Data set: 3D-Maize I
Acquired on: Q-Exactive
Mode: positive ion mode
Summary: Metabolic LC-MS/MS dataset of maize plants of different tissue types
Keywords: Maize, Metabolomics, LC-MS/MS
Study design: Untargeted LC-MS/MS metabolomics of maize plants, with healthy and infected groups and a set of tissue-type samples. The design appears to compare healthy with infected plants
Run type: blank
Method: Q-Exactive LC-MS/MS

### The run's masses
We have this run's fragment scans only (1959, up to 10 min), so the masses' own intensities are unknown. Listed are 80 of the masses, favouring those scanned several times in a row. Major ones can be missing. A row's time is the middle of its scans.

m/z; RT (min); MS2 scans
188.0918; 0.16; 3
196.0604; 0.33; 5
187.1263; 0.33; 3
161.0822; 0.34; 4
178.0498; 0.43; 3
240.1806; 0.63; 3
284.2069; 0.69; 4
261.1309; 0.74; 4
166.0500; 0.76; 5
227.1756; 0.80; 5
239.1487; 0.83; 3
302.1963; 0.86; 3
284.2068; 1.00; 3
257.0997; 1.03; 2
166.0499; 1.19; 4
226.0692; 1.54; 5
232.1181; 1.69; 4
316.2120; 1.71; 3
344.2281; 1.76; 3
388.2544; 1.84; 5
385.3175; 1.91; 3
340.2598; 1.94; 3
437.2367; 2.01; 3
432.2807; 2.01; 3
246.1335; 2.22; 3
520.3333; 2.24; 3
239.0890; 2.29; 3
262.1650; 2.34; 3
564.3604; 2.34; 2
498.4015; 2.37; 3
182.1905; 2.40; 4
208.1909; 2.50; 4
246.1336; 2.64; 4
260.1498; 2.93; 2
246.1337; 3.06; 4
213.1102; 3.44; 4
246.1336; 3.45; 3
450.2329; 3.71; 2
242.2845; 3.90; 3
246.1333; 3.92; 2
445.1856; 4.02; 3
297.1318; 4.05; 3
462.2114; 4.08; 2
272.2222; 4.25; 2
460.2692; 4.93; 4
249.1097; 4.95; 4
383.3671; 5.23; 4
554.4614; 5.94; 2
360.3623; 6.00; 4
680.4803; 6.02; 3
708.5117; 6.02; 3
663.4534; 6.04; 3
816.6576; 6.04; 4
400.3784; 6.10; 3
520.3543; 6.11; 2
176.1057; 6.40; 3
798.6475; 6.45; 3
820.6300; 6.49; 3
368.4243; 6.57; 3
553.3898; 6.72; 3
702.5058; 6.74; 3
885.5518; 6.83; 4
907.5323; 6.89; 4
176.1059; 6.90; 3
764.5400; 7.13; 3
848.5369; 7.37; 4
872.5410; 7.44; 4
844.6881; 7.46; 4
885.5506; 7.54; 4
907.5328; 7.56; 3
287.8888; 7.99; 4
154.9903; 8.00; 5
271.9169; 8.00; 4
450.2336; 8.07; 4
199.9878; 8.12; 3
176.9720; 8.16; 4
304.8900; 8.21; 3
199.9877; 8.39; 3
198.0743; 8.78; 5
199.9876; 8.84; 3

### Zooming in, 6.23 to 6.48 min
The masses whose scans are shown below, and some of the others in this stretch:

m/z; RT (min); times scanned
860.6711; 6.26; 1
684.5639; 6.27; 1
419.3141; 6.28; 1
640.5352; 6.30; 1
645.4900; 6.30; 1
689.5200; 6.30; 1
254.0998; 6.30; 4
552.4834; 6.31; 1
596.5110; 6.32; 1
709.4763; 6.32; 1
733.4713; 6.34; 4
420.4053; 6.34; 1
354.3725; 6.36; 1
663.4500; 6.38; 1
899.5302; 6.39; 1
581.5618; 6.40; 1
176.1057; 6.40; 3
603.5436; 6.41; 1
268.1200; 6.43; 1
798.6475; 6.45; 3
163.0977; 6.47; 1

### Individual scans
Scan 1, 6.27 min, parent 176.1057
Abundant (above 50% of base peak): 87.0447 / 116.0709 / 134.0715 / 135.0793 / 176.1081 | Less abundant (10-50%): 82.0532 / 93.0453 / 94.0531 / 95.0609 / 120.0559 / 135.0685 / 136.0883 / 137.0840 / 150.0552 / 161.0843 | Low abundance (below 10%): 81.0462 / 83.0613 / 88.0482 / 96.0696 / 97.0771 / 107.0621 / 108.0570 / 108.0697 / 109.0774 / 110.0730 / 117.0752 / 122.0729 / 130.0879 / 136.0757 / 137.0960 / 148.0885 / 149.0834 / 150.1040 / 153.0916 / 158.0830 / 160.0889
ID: Ion formula probably C11H14NO+.

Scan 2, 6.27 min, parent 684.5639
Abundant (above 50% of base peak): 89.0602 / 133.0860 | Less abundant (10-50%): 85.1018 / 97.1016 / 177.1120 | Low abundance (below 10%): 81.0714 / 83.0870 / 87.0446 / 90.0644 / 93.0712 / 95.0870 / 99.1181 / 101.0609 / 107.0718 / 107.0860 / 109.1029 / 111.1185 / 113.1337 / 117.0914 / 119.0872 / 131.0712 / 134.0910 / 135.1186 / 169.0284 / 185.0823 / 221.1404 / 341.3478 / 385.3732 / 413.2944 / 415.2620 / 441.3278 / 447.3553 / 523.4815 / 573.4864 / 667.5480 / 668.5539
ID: [M+NH4]+ of C36H74O10; a weak lead is CCCCCCCCCCCCCCCCCCOCCOCCOCCOCCOCCOCCOCCOCCOCCO or something close to it. Class: Organooxygen compounds.
Fragment ions:
  117.0914 C6H13O2+
  111.1185 C8H15+
  97.1016 C7H13+
  95.0870 C7H11+
  87.0446 C4H7O2+
  85.1018 C6H13+
  83.0870 C6H11+
  81.0714 C6H9+

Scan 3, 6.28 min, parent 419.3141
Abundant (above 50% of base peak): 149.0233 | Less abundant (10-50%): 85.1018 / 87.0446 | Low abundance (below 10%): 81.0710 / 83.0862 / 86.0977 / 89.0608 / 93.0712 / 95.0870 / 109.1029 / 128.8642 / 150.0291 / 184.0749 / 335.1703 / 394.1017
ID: [M+H]+ of C26H42O4; a weak lead is Diisononyl phthalate, CC(C)CCCCCCOC(=O)c1ccccc1C(=O)OCCCCCCC(C)C or something close to it. Class: Benzene and substituted derivatives.
Fragment ions:
  149.0233 C8H5O3+
  95.0870 C7H11+
  87.0446 C4H7O2+
  85.1018 C6H13+

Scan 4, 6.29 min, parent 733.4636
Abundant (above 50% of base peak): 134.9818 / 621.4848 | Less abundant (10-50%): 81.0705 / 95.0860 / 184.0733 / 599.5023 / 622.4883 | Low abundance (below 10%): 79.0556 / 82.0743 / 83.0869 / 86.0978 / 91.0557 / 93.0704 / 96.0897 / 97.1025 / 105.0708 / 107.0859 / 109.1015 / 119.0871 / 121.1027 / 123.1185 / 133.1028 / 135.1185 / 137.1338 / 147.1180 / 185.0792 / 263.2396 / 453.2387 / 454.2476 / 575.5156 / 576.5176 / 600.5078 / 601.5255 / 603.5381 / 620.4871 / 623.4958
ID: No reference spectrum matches. Formula: undetermined. Fragments with one fitting formula: 109.1015 C8H13+, 95.0860 C7H11+, 93.0704 C7H9+, 81.0705 C6H9+.

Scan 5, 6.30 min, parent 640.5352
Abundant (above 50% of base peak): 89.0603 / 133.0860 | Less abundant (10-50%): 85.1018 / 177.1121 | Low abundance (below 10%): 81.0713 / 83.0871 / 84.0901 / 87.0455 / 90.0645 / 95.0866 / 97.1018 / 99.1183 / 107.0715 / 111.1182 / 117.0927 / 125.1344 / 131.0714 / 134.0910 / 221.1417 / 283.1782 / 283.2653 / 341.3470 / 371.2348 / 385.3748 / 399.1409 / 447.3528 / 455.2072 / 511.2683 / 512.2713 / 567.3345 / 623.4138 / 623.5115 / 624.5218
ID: [M+NH4]+ of C34H70O9; a weak lead is CCCCCCCCCCCCCCCCCCOCCOCCOCCOCCOCCOCCOCCOCCO or something close to it. Class: Organooxygen compounds.
Fragment ions:
  623.5115 C34H71O9+
  117.0927 C6H13O2+
  111.1182 C8H15+
  97.1018 C7H13+
  87.0455 C4H7O2+
  85.1018 C6H13+
  83.0871 C6H11+

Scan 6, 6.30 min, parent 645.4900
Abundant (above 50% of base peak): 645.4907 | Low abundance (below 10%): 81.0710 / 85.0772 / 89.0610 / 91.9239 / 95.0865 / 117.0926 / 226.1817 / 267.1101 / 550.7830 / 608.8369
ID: Appears at about the same time as scan 5, and together they fit one molecule, C34H70O9, as [M+NH4]+ there and [M+Na]+ here. The ion is then C34H70NaO9+.

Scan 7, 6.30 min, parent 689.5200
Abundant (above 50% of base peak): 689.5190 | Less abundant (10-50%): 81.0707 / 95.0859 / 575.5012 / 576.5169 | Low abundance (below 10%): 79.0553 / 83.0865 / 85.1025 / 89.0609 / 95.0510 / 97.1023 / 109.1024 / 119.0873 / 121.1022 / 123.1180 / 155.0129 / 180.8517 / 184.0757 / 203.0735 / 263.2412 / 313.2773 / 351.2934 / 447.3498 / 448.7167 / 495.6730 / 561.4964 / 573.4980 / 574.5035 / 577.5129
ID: Comes out with scan 2, and together they fit one molecule, C36H74O10, as [M+NH4]+ there and [M+Na]+ here. From this scan alone: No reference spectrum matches. Formula: undetermined. Fragments with one fitting formula: 123.1180 C9H15+, 121.1022 C9H13+, 119.0873 C9H11+, 109.1024 C8H13+, 97.1023 C7H13+, 95.0859 C7H11+, 89.0609 C4H9O2+, 85.1025 C6H13+, 83.0865 C6H11+, 81.0707 C6H9+, 79.0553 C6H7+.

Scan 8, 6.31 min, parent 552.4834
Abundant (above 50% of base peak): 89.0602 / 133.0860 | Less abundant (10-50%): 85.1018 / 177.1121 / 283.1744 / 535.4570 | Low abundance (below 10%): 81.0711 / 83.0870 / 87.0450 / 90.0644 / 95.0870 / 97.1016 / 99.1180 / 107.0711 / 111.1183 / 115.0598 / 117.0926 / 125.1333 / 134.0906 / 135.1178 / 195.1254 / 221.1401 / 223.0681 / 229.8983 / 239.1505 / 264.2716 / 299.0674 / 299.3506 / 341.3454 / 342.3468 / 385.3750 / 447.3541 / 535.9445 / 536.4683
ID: [M+NH4]+ of C30H62O7; a weak lead is CCCCCCCCCCCCCCCCCCOCCOCCOCCOCCOCCOCCO or something close to it. Class: Organooxygen compounds.
Fragment ions:
  535.4570 C30H63O7+
  283.1744 C12H27O7+
  111.1183 C8H15+
  97.1016 C7H13+
  95.0870 C7H11+
  85.1018 C6H13+
  83.0870 C6H11+

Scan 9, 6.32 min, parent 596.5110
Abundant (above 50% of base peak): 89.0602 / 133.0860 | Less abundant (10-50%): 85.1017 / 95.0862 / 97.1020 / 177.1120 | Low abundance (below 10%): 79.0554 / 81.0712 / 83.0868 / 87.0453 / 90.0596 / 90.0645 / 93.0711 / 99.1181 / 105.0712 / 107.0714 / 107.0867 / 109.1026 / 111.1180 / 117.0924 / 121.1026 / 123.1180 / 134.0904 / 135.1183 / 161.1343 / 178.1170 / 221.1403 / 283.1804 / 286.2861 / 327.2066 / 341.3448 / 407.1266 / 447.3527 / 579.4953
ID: [M+NH4]+ of C32H66O8; a weak lead is CCCCCCCCCCCCCCCCCCOCCOCCOCCOCCOCCOCCOCCO or something close to it. Class: Organooxygen compounds.
Fragment ions:
  109.1026 C8H13+
  97.1020 C7H13+
  95.0862 C7H11+
  93.0711 C7H9+
  87.0453 C4H7O2+
  85.1017 C6H13+
  83.0868 C6H11+
  81.0712 C6H9+

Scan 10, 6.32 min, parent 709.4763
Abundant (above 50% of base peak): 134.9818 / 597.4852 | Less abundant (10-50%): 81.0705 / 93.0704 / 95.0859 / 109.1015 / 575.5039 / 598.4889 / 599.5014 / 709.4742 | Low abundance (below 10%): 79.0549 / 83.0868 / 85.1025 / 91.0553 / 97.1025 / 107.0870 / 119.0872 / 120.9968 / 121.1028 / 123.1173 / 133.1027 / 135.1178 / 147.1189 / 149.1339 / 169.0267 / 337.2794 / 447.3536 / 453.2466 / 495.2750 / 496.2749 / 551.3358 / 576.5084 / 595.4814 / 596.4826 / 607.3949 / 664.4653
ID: C38H71NaO8P+; most likely C38H71O8P as [M+Na]+. No structure assigned. Class: Glycerophospholipids.
Fragment ions:
  709.4742 C38H71NaO8P+ (precursor)
  599.5014 C37H68NaO4+
  134.9818 CH5NaO4P+
  133.1027 C10H13+
  123.1173 C9H15+
  121.1028 C9H13+
  119.0872 C9H11+
  109.1015 C8H13+
  107.0870 C8H11+
  97.1025 C7H13+
  95.0859 C7H11+
  93.0704 C7H9+
  91.0553 C7H7+
  85.1025 C6H13+
  83.0868 C6H11+
  81.0705 C6H9+
  79.0549 C6H7+

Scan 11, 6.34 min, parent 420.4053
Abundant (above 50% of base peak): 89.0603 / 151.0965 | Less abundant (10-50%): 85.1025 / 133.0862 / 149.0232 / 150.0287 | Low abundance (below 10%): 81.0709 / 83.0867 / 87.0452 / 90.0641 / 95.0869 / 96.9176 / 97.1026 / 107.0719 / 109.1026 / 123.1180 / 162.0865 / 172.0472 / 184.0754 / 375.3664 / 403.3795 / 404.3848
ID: C24H54NO4+; most likely C24H50O4 as [M+NH4]+. No structure assigned.
Candidates for C24H50O4 [M+NH4]+, with the chance of each:
  2-[2-(2-octadecoxyethoxy)ethoxy]ethanol, CCCCCCCCCCCCCCCCCCOCCOCCOCCO (43%)
  CC(C)CCCCCCCCCCCCCCCOCCOCCOCCO (in silico) (8%)
  something else (49%)
Fragment ions:
  403.3795 C24H51O4+
  151.0965 C6H15O4+
  123.1180 C9H15+
  109.1026 C8H13+
  107.0719 C4H11O3+
  97.1026 C7H13+
  95.0869 C7H11+
  87.0452 C4H7O2+
  85.1025 C6H13+
  83.0867 C6H11+
  81.0709 C6H9+

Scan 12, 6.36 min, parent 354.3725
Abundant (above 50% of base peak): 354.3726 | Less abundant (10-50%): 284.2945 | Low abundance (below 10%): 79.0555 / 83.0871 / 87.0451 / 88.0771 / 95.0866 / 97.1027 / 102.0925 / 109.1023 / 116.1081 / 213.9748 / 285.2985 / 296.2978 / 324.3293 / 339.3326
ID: C23H48NO+; most likely C23H47NO as [M+H]+. No structure assigned. Class: Fatty Acyls.
Fragment ions:
  354.3726 C23H48NO+ (precursor)
  324.3293 C21H42NO+
  296.2978 C19H38NO+
  284.2945 C18H38NO+
  109.1023 C8H13+
  102.0925 C5H12NO+
  95.0866 C7H11+
  88.0771 C4H10NO+
  83.0871 C6H11+

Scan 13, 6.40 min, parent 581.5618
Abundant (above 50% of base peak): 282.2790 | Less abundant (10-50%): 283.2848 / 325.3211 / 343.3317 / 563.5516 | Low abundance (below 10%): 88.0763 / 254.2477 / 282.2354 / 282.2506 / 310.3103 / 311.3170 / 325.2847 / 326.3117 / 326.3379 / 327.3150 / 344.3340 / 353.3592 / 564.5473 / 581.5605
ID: [M+H]+ of C36H72N2O3; a weak lead is CCCCCCCCCCCCCCCC(=O)NCCN(CCO)C(=O)CCCCCCCCCCCCCCC or something close to it. Class: Fatty Acyls.
Fragment ions:
  581.5605 C36H73N2O3+ (precursor)
  563.5516 C36H71N2O2+
  343.3317 C20H43N2O2+
  325.3211 C20H41N2O+
  310.3103 C20H40NO+
  282.2790 C18H36NO+
  254.2477 C16H32NO+
  88.0763 C4H10NO+

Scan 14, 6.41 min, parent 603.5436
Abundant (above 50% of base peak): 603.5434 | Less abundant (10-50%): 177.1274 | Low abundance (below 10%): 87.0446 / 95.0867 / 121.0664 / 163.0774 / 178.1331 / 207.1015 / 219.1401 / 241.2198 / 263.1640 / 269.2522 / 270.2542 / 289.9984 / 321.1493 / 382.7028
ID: Elutes with scan 13, and together they fit one molecule, C36H72N2O3, as [M+H]+ there and [M+Na]+ here. [M+Na]+ of C36H72N2O3; a weak lead is CCCCCCCCCCCCCCCC(=O)NCCN(CCO)C(=O)CCCCCCCCCCCCCCC or something close to it. Another ion of the same compound would help confirm this.
Fragment ions:
  603.5434 C36H72N2NaO3+ (precursor)
  177.1274 C12H17O+
  163.0774 C10H11O2+
  121.0664 C8H9O+
  95.0867 C7H11+
  87.0446 C4H7O2+

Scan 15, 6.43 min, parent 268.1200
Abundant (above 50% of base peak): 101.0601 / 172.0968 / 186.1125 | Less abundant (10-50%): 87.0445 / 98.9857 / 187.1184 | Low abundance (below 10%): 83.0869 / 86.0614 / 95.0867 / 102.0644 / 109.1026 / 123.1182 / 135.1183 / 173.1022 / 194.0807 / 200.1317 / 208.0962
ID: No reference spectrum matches. Ranked ion formulas (unconfirmed): C13H18NO5+, score 0.19. Fragments with one fitting formula: 87.0445 C4H7O2+.

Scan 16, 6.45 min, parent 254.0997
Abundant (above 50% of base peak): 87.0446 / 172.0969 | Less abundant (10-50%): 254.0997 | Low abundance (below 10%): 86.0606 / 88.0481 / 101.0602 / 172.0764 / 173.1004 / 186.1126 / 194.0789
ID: [M+Na]+ of C10H17NO5; best candidate, uncertain: 2-[acetyl(2-acetyloxyethyl)amino]ethyl acetate, CC(=O)OCCN(CCOC(C)=O)C(C)=O. Class: Carboxylic acids and derivatives.
Candidates for C10H17NO5 [M+Na]+, with the chance of each:
  2-[acetyl(2-acetyloxyethyl)amino]ethyl acetate, CC(=O)OCCN(CCOC(C)=O)C(C)=O (65%)
  something else (35%)
Fragment ions:
  254.0997 C10H17NNaO5+ (precursor)
  194.0789 C8H13NNaO3+
  186.1126 C9H16NO3+
  172.0969 C8H14NO3+
  101.0602 C5H9O2+
  87.0446 C4H7O2+

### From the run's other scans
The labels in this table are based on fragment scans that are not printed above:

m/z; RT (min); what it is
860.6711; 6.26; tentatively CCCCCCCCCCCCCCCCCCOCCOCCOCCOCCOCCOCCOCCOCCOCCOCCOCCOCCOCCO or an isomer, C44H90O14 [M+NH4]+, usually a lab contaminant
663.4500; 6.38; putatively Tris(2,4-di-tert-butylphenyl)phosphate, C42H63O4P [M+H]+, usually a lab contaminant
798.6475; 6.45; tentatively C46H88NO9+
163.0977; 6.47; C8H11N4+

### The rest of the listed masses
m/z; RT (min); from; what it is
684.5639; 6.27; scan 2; tentatively CCCCCCCCCCCCCCCCCCOCCOCCOCCOCCOCCOCCOCCOCCOCCO or an isomer, C36H74O10 [M+NH4]+, usually a lab contaminant
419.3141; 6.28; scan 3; tentatively Diisononyl phthalate or an isomer, C26H42O4 [M+H]+, usually a lab contaminant
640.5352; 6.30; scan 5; tentatively CCCCCCCCCCCCCCCCCCOCCOCCOCCOCCOCCOCCOCCOCCO or an isomer, C34H70O9 [M+NH4]+, usually a lab contaminant
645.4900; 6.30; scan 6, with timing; probably [M+Na]+ of the molecule that gives 640.5352 (tentatively CCCCCCCCCCCCCCCCCCOCCOCCOCCOCCOCCOCCOCCOCCO or an isomer), usually a lab contaminant
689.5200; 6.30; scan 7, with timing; probably [M+Na]+ of the molecule that gives 684.5639 (C36H74O10), usually a lab contaminant
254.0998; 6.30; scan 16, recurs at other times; tentatively 2-[acetyl(2-acetyloxyethyl)amino]ethyl acetate, C10H17NO5 [M+Na]+, usually a lab contaminant (perhaps background, or a peak's tail)
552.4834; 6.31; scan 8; tentatively CCCCCCCCCCCCCCCCCCOCCOCCOCCOCCOCCOCCO or an isomer, C30H62O7 [M+NH4]+, usually a lab contaminant
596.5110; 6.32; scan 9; tentatively CCCCCCCCCCCCCCCCCCOCCOCCOCCOCCOCCOCCOCCO or an isomer, C32H66O8 [M+NH4]+, usually a lab contaminant
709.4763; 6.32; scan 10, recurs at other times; probably C38H71O8P [M+Na]+ (perhaps background, or a peak's tail)
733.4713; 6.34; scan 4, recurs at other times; unlabelled (perhaps background, or a peak's tail)
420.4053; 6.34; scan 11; probably C24H50O4 [M+NH4]+
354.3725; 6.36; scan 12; probably C23H47NO [M+H]+
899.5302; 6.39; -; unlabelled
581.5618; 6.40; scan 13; tentatively CCCCCCCCCCCCCCCC(=O)NCCN(CCO)C(=O)CCCCCCCCCCCCCCC or an isomer, C36H72N2O3 [M+H]+, usually a lab contaminant
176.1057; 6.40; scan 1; tentatively C11H14NO+
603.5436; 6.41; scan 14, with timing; probably [M+Na]+ of the molecule that gives 581.5618 (C36H72N2O3), usually a lab contaminant
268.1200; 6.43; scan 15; unlabelled

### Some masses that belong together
- At 6.27 min, 2 masses probably come from one molecule, tentatively CCCCCCCCCCCCCCCCCCOCCOCCOCCOCCOCCOCCOCCOCCOCCO or an isomer (C36H74O10), usually a lab contaminant: 684.5639 [M+NH4]+ and 689.5200 [M+Na]+.
- At 6.30 min, 2 masses probably come from one molecule, tentatively CCCCCCCCCCCCCCCCCCOCCOCCOCCOCCOCCOCCOCCOCCO or an isomer (C34H70O9), usually a lab contaminant: 640.5352 [M+NH4]+ and 645.4900 [M+Na]+.
- At 6.40 min, 2 masses probably come from one molecule, tentatively CCCCCCCCCCCCCCCC(=O)NCCN(CCO)C(=O)CCCCCCCCCCCCCCC or an isomer (C36H72N2O3), usually a lab contaminant: 581.5618 [M+H]+ and 603.5436 [M+Na]+.